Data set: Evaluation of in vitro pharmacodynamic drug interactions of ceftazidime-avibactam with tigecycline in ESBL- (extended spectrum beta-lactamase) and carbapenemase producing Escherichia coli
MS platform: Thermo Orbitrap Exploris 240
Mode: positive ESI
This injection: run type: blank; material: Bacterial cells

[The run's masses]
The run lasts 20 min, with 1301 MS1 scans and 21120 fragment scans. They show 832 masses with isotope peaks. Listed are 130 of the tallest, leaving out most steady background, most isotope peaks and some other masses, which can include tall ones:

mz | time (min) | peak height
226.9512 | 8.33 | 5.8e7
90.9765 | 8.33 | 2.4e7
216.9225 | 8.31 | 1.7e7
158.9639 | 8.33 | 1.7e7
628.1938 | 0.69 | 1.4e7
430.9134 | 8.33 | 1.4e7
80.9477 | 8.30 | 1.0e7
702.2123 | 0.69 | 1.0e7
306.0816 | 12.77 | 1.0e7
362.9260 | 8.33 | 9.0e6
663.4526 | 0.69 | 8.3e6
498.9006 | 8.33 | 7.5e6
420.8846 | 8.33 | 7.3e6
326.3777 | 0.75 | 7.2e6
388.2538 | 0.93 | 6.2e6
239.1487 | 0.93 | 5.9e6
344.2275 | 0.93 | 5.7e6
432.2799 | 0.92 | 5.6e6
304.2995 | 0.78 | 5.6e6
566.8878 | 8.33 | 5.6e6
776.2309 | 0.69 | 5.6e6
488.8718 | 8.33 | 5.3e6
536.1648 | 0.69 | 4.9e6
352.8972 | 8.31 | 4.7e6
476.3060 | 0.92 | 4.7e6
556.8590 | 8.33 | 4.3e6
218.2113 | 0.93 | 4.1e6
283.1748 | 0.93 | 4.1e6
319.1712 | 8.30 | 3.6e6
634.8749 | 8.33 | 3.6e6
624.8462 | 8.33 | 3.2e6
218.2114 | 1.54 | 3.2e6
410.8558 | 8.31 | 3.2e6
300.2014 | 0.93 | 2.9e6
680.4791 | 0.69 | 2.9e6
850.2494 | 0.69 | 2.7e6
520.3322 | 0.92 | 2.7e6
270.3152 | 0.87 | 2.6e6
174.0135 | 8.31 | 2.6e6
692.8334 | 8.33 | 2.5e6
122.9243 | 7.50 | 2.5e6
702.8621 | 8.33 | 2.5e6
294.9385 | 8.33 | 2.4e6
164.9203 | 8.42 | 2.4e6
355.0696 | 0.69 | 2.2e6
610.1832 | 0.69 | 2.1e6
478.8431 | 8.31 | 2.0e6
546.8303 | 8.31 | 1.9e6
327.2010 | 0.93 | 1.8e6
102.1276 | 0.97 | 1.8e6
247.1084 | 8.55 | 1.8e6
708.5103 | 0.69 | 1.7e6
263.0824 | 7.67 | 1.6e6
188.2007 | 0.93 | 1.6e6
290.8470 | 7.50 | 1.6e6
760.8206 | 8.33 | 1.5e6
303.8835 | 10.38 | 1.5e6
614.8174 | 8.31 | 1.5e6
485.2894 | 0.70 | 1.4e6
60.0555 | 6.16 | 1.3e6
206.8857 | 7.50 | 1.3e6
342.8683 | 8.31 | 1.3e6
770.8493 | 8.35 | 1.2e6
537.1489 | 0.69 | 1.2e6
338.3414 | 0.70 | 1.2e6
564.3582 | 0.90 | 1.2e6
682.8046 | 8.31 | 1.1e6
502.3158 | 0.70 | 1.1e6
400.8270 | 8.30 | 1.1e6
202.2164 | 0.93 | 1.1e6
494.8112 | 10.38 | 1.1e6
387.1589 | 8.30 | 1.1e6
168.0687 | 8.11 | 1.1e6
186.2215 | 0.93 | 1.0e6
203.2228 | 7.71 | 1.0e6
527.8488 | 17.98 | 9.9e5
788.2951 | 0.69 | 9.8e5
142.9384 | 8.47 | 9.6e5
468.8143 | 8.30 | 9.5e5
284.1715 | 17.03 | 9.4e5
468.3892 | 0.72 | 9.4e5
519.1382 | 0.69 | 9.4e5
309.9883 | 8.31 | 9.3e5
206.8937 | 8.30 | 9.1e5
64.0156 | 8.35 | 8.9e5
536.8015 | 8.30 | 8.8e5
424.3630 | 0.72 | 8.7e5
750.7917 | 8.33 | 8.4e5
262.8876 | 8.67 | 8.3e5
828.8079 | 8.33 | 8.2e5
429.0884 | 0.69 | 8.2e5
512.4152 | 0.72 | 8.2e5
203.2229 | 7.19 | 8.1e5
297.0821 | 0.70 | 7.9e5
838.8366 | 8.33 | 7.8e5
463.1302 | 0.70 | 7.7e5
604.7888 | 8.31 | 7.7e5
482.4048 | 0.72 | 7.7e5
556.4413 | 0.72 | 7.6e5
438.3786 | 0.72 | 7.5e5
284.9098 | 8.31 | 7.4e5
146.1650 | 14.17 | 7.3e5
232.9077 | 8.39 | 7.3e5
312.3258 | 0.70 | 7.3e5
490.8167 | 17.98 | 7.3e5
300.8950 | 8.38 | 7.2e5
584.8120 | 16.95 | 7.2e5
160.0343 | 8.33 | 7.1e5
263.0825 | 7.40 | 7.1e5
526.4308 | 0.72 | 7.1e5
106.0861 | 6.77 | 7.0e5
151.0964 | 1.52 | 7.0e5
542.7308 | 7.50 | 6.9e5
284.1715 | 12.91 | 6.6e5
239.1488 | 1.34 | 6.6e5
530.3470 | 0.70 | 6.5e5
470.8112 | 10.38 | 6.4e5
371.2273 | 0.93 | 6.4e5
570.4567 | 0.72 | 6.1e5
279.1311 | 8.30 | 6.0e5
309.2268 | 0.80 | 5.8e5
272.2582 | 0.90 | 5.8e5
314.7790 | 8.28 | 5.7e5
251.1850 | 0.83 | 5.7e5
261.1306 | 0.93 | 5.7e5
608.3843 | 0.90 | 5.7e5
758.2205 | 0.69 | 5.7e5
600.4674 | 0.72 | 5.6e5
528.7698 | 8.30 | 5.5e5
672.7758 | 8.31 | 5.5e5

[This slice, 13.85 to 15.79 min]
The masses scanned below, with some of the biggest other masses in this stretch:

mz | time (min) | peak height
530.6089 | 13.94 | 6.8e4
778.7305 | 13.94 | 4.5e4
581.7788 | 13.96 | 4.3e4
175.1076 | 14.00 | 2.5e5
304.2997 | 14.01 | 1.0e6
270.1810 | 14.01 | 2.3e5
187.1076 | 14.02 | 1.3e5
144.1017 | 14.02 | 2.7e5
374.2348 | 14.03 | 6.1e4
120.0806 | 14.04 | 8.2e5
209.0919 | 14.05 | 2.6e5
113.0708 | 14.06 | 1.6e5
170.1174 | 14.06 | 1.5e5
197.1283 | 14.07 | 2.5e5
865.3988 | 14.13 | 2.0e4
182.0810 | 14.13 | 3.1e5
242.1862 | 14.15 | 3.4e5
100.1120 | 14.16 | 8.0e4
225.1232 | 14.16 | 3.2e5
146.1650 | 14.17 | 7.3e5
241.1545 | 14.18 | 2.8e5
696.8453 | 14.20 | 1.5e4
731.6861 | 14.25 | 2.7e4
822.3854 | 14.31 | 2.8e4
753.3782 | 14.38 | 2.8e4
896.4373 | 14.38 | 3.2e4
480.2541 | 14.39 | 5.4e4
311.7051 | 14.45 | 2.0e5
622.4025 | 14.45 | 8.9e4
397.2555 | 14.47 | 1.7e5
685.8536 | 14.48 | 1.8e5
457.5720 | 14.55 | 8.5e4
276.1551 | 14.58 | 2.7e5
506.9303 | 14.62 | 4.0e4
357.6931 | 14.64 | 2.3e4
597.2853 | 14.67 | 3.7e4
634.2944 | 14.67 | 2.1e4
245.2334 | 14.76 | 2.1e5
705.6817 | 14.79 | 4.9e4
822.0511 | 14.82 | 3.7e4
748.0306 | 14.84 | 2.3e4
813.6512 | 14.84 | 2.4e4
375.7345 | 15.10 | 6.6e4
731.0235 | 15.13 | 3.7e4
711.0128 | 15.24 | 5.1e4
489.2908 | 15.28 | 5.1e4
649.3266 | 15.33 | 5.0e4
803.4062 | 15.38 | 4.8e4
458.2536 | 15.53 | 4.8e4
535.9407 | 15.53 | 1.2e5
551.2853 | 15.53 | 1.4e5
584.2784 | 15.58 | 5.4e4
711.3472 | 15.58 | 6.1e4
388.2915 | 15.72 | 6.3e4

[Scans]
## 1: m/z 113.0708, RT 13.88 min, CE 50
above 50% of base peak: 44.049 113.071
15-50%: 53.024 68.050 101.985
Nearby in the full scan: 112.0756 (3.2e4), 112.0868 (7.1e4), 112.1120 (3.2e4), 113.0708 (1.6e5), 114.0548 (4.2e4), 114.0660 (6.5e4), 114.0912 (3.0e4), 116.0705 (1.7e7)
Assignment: Peaks explained: 68.050 C4H6N+, 44.049 C2H6N+. The ion is C5H9N2O+.

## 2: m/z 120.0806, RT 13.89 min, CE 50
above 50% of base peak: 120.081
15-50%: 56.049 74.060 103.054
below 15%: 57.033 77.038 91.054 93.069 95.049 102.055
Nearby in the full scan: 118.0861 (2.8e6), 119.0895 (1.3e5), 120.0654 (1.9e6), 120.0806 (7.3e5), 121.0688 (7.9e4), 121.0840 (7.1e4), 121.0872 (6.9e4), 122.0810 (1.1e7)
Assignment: Fragments: 103.054 C8H7+, 93.069 C7H9+, 56.049 C3H6N+. The ion is C8H10N+. Possibly formed in the source.

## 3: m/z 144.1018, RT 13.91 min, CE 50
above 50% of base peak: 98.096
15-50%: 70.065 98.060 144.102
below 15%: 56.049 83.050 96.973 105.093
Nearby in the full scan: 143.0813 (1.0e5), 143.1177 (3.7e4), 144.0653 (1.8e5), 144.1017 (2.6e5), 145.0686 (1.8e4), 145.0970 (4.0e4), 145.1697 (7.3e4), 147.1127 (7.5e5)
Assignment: Fragments: 98.096 C6H12N+, 98.060 C5H8NO+. The ion is C7H14NO2+.

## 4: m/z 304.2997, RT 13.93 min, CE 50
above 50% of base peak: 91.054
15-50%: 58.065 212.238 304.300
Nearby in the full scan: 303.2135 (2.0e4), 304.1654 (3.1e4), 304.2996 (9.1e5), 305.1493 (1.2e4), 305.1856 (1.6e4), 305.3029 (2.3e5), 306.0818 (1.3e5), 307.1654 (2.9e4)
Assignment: Fragment formulas: 212.238 C14H30N+, 91.054 C7H7+, 58.065 C3H8N+. The ion is C21H38N+. Class: Benzene and substituted derivatives.

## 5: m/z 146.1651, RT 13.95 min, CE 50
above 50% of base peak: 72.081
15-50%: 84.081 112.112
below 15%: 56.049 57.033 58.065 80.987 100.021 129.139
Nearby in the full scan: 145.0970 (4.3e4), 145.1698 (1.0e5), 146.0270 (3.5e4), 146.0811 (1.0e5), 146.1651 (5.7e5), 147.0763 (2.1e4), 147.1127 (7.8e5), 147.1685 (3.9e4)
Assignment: Assigned product ions: 129.139 C7H17N2+, 72.081 C4H10N+, 58.065 C3H8N+, 56.049 C3H6N+. C7H19N3, seen as [M+H]+; assigned to spermidine, NCCCCNCCCN. Class: Organonitrogen compounds.
Ranked candidates for C7H19N3 [M+H]+:
  0.93 spermidine, NCCCCNCCCN
  0.07 other

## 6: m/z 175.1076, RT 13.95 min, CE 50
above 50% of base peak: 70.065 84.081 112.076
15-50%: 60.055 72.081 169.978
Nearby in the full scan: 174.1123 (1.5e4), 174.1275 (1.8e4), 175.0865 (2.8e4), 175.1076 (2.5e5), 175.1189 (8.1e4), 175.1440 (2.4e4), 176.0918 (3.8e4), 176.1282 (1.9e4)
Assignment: The ion is C7H15N2O3+.
Ranked candidates for C7H14N2O3 [M+H]+:
  0.20 N-epsilon-Formyl-L-lysine, NC(CCCCNC=O)C(=O)O
  0.80 other

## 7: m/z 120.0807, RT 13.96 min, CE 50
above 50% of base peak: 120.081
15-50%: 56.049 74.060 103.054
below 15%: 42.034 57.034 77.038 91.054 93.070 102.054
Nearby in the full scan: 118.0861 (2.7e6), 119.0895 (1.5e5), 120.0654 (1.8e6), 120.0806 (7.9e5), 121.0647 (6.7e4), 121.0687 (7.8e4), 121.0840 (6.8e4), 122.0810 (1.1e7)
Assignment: The ion is C8H10N+. Possibly formed in the source.

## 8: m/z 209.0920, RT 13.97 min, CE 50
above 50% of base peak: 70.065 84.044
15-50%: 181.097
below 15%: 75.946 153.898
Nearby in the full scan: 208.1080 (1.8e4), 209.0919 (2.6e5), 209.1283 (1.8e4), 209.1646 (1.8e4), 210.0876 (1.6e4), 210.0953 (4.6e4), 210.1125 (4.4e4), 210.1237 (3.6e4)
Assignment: Peaks explained: 181.097 C9H13N2O2+, 84.044 C4H6NO+, 70.065 C4H8N+. The ion is C10H13N2O3+.
Ranked candidates for C10H14N2O4 [M+H-H2O]+:
  0.15 PyroGlu-Pro, O=C1CCC(C(=O)N2CCCC2C(=O)O)N1
  0.85 other

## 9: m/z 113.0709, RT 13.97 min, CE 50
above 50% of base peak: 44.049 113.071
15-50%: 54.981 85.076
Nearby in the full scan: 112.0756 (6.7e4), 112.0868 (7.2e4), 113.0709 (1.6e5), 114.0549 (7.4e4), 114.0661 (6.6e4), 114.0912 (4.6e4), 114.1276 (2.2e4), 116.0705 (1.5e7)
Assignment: Fragments: 85.076 C4H9N2+, 44.049 C2H6N+. The ion is C5H9N2O+.

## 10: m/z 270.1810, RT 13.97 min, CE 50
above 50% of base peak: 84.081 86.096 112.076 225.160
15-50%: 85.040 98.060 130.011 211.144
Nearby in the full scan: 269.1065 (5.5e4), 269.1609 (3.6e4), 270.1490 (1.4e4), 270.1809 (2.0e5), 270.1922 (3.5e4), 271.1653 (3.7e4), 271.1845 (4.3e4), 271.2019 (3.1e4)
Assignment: Fragments: 225.160 C12H21N2O2+, 112.076 C6H10NO+, 86.096 C5H12N+, 84.081 C5H10N+. The ion is C13H24N3O3+. Class: Carboxylic acids and derivatives.

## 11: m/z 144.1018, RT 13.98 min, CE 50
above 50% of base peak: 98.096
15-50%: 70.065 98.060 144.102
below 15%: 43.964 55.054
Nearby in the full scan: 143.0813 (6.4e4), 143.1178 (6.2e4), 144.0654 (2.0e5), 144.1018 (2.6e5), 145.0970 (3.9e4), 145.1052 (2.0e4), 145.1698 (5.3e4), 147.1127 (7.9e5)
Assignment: Fragments: 98.096 C6H12N+, 98.060 C5H8NO+, 70.065 C4H8N+, 55.054 C4H7+. The ion is C7H14NO2+.

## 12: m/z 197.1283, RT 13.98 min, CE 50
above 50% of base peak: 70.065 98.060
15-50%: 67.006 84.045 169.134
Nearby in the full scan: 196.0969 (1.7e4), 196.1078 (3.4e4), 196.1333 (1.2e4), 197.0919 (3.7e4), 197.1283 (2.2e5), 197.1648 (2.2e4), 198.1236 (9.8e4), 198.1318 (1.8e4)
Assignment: Fragments: 169.134 C9H17N2O+, 98.060 C5H8NO+, 84.045 C4H6NO+, 70.065 C4H8N+. The ion is C10H17N2O2+. Possibly formed in the source.

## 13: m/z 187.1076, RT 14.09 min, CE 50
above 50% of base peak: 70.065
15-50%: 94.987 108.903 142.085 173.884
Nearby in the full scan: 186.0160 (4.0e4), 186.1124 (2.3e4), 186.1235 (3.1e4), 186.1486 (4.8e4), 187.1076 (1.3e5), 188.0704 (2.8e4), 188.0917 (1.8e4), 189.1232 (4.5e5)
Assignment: Assigned ions: 142.085 C7H12NO2+, 70.065 C4H8N+. The ion is C8H15N2O3+.
Ranked candidates for C8H14N2O3 [M+H]+:
  0.25 Alanyl-proline, CC(N)C(=O)N1CCCC1C(=O)O
  0.75 other

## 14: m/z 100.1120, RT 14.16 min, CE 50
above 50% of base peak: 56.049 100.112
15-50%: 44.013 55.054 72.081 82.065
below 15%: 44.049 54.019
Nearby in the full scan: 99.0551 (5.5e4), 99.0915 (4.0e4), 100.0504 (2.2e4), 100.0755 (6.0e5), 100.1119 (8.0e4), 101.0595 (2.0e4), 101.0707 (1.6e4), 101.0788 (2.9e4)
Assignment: Neutral losses: C2H4 to 72.081, C2H7N to 55.054. Likely formula C6H13N ([M+H]+, ion C6H14N+). The spectrum may be mixed.
Ranked candidates for C6H13N [M+H]+:
  0.05 Cyclohexylamine, NC1CCCCC1
  0.05 4-Methylpiperidine, CC1CCNCC1
  0.04 Hexamethyleneimine, C1CCCNCC1
  0.86 other

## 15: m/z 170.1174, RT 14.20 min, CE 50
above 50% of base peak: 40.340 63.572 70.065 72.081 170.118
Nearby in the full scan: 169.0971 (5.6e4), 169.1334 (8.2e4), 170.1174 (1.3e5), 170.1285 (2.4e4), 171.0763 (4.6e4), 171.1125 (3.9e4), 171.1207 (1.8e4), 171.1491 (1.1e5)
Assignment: Peaks explained: 72.081 C4H10N+, 70.065 C4H8N+. The ion is C9H16NO2+.

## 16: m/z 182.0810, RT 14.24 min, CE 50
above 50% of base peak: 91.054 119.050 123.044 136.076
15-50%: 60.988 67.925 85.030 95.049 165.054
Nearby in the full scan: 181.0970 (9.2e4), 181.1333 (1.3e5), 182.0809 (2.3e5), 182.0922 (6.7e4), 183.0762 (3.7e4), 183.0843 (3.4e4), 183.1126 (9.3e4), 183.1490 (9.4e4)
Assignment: Assigned ions: 165.054 C9H9O3+, 136.076 C8H10NO+, 123.044 C7H7O2+, 119.050 C8H7O+, 95.049 C6H7O+, 91.054 C7H7+. C9H11NO3, seen as [M+H]+; assigned to Tyrosine, NC(Cc1ccc(O)cc1)C(=O)O.
Ranked candidates for C9H11NO3 [M+H]+:
  0.90 Tyrosine, NC(Cc1ccc(O)cc1)C(=O)O
  0.10 other

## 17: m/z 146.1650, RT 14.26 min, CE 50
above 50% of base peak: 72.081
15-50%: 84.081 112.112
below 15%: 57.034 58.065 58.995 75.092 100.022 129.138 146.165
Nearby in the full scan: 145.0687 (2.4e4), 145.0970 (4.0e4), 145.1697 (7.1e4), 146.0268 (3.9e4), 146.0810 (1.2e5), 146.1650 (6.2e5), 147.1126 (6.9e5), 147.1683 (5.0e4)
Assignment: Peaks explained: 129.138 C7H17N2+, 72.081 C4H10N+, 58.065 C3H8N+. Neutral formula C7H19N3 ([M+H]+); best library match spermidine, SMILES NCCCCNCCCN.

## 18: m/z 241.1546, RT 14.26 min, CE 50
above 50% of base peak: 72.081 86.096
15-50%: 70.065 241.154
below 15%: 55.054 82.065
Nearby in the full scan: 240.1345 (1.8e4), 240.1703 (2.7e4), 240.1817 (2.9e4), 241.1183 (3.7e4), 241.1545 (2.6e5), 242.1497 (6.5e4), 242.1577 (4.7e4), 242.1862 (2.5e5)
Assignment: Assigned product ions: 86.096 C5H12N+, 72.081 C4H10N+, 70.065 C4H8N+, 55.054 C4H7+. The ion is C12H21N2O3+.

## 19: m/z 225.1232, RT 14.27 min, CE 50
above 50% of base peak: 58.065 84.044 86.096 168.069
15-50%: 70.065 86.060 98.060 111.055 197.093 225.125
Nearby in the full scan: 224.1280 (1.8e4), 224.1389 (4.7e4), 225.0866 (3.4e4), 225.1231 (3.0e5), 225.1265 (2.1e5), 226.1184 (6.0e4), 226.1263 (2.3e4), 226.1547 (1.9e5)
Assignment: Fragments: 111.055 C5H7N2O+, 98.060 C5H8NO+, 86.096 C5H12N+, 86.060 C4H8NO+, 84.044 C4H6NO+, 58.065 C3H8N+. The ion is C11H17N2O3+.

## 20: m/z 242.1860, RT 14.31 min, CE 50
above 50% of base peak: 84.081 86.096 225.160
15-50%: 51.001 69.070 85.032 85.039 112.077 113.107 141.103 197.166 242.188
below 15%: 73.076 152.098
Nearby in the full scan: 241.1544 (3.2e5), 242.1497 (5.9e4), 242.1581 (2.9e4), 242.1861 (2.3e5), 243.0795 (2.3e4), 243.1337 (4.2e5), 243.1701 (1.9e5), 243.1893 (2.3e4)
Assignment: Fragments: 225.160 C12H21N2O2+, 141.103 C7H13N2O+, 113.107 C6H13N2+, 86.096 C5H12N+, 85.039 C3H5N2O+, 84.081 C5H10N+. Likely formula C12H23N3O2 ([M+H]+, ion C12H24N3O2+).
Ranked candidates for C12H23N3O2 [M+H]+:
  0.34 3-(4-aminobutyl)-6-(2-methylpropyl)piperazine-2,5-dione, CC(C)CC1NC(=O)C(CCCCN)NC1=O
  0.12 3-(4-aminobutyl)-6-[(2S)-butan-2-yl]piperazine-2,5-dione, CCC(C)C1NC(=O)C(CCCCN)NC1=O (in silico)
  0.54 other

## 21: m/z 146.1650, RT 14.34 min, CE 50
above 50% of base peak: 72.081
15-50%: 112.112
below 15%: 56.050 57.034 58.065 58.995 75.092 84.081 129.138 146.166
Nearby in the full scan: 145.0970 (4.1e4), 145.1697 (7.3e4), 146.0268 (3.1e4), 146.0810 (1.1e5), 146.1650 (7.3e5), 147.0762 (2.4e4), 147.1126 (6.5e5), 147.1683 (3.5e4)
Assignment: Level 2: spermidine | C7H19N3 | [M+H]+ | NCCCCNCCCN

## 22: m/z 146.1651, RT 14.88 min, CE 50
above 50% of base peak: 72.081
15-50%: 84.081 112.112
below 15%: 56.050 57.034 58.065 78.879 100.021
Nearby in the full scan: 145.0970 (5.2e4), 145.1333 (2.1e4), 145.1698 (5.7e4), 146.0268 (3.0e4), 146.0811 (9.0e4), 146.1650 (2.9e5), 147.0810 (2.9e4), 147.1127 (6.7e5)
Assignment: Peaks explained: 72.081 C4H10N+, 58.065 C3H8N+. C7H19N3, seen as [M+H]+; assigned to spermidine, NCCCCNCCCN.
Ranked candidates for C7H19N3 [M+H]+:
  0.91 spermidine, NCCCCNCCCN
  0.09 other

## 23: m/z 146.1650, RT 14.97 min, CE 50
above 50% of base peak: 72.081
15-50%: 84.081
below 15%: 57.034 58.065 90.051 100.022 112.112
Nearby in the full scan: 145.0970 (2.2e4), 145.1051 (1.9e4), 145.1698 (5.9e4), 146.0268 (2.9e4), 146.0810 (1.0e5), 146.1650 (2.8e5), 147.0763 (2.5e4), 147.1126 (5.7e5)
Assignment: Fragment formulas: 72.081 C4H10N+, 58.065 C3H8N+. C7H19N3, seen as [M+H]+; assigned to spermidine, NCCCCNCCCN. Class: Organonitrogen compounds.
Ranked candidates for C7H19N3 [M+H]+:
  0.91 spermidine, NCCCCNCCCN
  0.09 other

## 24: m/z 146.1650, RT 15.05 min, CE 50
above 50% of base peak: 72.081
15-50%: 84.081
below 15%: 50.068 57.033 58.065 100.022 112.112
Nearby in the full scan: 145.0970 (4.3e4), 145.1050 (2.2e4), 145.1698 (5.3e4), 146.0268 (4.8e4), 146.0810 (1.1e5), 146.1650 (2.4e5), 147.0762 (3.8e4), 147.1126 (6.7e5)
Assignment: Peaks explained: 72.081 C4H10N+, 58.065 C3H8N+. C7H19N3, seen as [M+H]+; assigned to spermidine, NCCCCNCCCN. Class: Organonitrogen compounds.
Ranked candidates for C7H19N3 [M+H]+:
  0.92 spermidine, NCCCCNCCCN
  0.08 other

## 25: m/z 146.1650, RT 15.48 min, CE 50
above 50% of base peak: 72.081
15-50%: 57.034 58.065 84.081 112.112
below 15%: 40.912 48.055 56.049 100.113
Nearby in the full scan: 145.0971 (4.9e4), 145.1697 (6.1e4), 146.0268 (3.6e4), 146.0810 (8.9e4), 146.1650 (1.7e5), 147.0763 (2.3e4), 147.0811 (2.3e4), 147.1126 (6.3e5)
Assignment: Assigned product ions: 100.113 C6H14N+, 72.081 C4H10N+, 58.065 C3H8N+, 56.049 C3H6N+. [M+H]+ of C7H19N3; best candidate, uncertain: spermidine, NCCCCNCCCN.
Ranked candidates for C7H19N3 [M+H]+:
  0.52 spermidine, NCCCCNCCCN
  0.48 other

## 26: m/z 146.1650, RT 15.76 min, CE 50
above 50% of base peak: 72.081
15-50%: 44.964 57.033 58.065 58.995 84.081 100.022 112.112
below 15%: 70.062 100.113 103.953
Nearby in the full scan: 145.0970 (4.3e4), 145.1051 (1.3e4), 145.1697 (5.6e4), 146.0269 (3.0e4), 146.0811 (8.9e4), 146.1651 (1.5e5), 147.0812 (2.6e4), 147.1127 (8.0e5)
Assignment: The ion is C7H20N3+. This scan alone may not settle the call.

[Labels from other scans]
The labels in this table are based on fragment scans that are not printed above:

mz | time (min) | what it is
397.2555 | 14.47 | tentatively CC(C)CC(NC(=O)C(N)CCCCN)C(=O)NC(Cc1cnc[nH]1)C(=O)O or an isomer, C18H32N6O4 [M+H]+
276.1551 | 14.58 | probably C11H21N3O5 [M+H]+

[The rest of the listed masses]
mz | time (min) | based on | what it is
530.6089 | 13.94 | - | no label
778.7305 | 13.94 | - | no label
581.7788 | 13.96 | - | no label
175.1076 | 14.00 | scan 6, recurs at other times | C7H15N2O3+ (perhaps background, or a peak's tail)
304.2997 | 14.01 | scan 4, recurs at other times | C21H38N+ (perhaps background, or a peak's tail)
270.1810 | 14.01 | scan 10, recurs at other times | C13H24N3O3+ (perhaps background, or a peak's tail)
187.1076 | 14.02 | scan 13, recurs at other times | C8H15N2O3+ (perhaps background, or a peak's tail)
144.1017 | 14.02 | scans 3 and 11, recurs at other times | C7H14NO2+ (perhaps background, or a peak's tail)
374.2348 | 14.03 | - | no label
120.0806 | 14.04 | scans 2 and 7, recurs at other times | C8H10N+ (perhaps background, or a peak's tail)
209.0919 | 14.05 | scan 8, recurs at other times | C10H13N2O3+ (perhaps background, or a peak's tail)
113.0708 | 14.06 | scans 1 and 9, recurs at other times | C5H9N2O+ (perhaps background, or a peak's tail)
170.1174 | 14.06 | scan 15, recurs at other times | C9H16NO2+ (perhaps background, or a peak's tail)
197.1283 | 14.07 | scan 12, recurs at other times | C10H17N2O2+ (perhaps background, or a peak's tail)
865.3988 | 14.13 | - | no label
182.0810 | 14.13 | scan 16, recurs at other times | Tyrosine, C9H11NO3 [M+H]+ (perhaps background, or a peak's tail)
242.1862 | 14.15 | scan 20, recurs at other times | probably C12H23N3O2 [M+H]+ (perhaps background, or a peak's tail)
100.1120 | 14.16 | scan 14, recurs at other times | probably C6H13N [M+H]+ (the spectrum may be mixed) (perhaps background, or a peak's tail)
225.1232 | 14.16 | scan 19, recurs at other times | C11H17N2O3+ (perhaps background, or a peak's tail)
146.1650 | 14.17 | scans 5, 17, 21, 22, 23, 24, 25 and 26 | spermidine, C7H19N3 [M+H]+
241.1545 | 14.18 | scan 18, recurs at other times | C12H21N2O3+ (perhaps background, or a peak's tail)
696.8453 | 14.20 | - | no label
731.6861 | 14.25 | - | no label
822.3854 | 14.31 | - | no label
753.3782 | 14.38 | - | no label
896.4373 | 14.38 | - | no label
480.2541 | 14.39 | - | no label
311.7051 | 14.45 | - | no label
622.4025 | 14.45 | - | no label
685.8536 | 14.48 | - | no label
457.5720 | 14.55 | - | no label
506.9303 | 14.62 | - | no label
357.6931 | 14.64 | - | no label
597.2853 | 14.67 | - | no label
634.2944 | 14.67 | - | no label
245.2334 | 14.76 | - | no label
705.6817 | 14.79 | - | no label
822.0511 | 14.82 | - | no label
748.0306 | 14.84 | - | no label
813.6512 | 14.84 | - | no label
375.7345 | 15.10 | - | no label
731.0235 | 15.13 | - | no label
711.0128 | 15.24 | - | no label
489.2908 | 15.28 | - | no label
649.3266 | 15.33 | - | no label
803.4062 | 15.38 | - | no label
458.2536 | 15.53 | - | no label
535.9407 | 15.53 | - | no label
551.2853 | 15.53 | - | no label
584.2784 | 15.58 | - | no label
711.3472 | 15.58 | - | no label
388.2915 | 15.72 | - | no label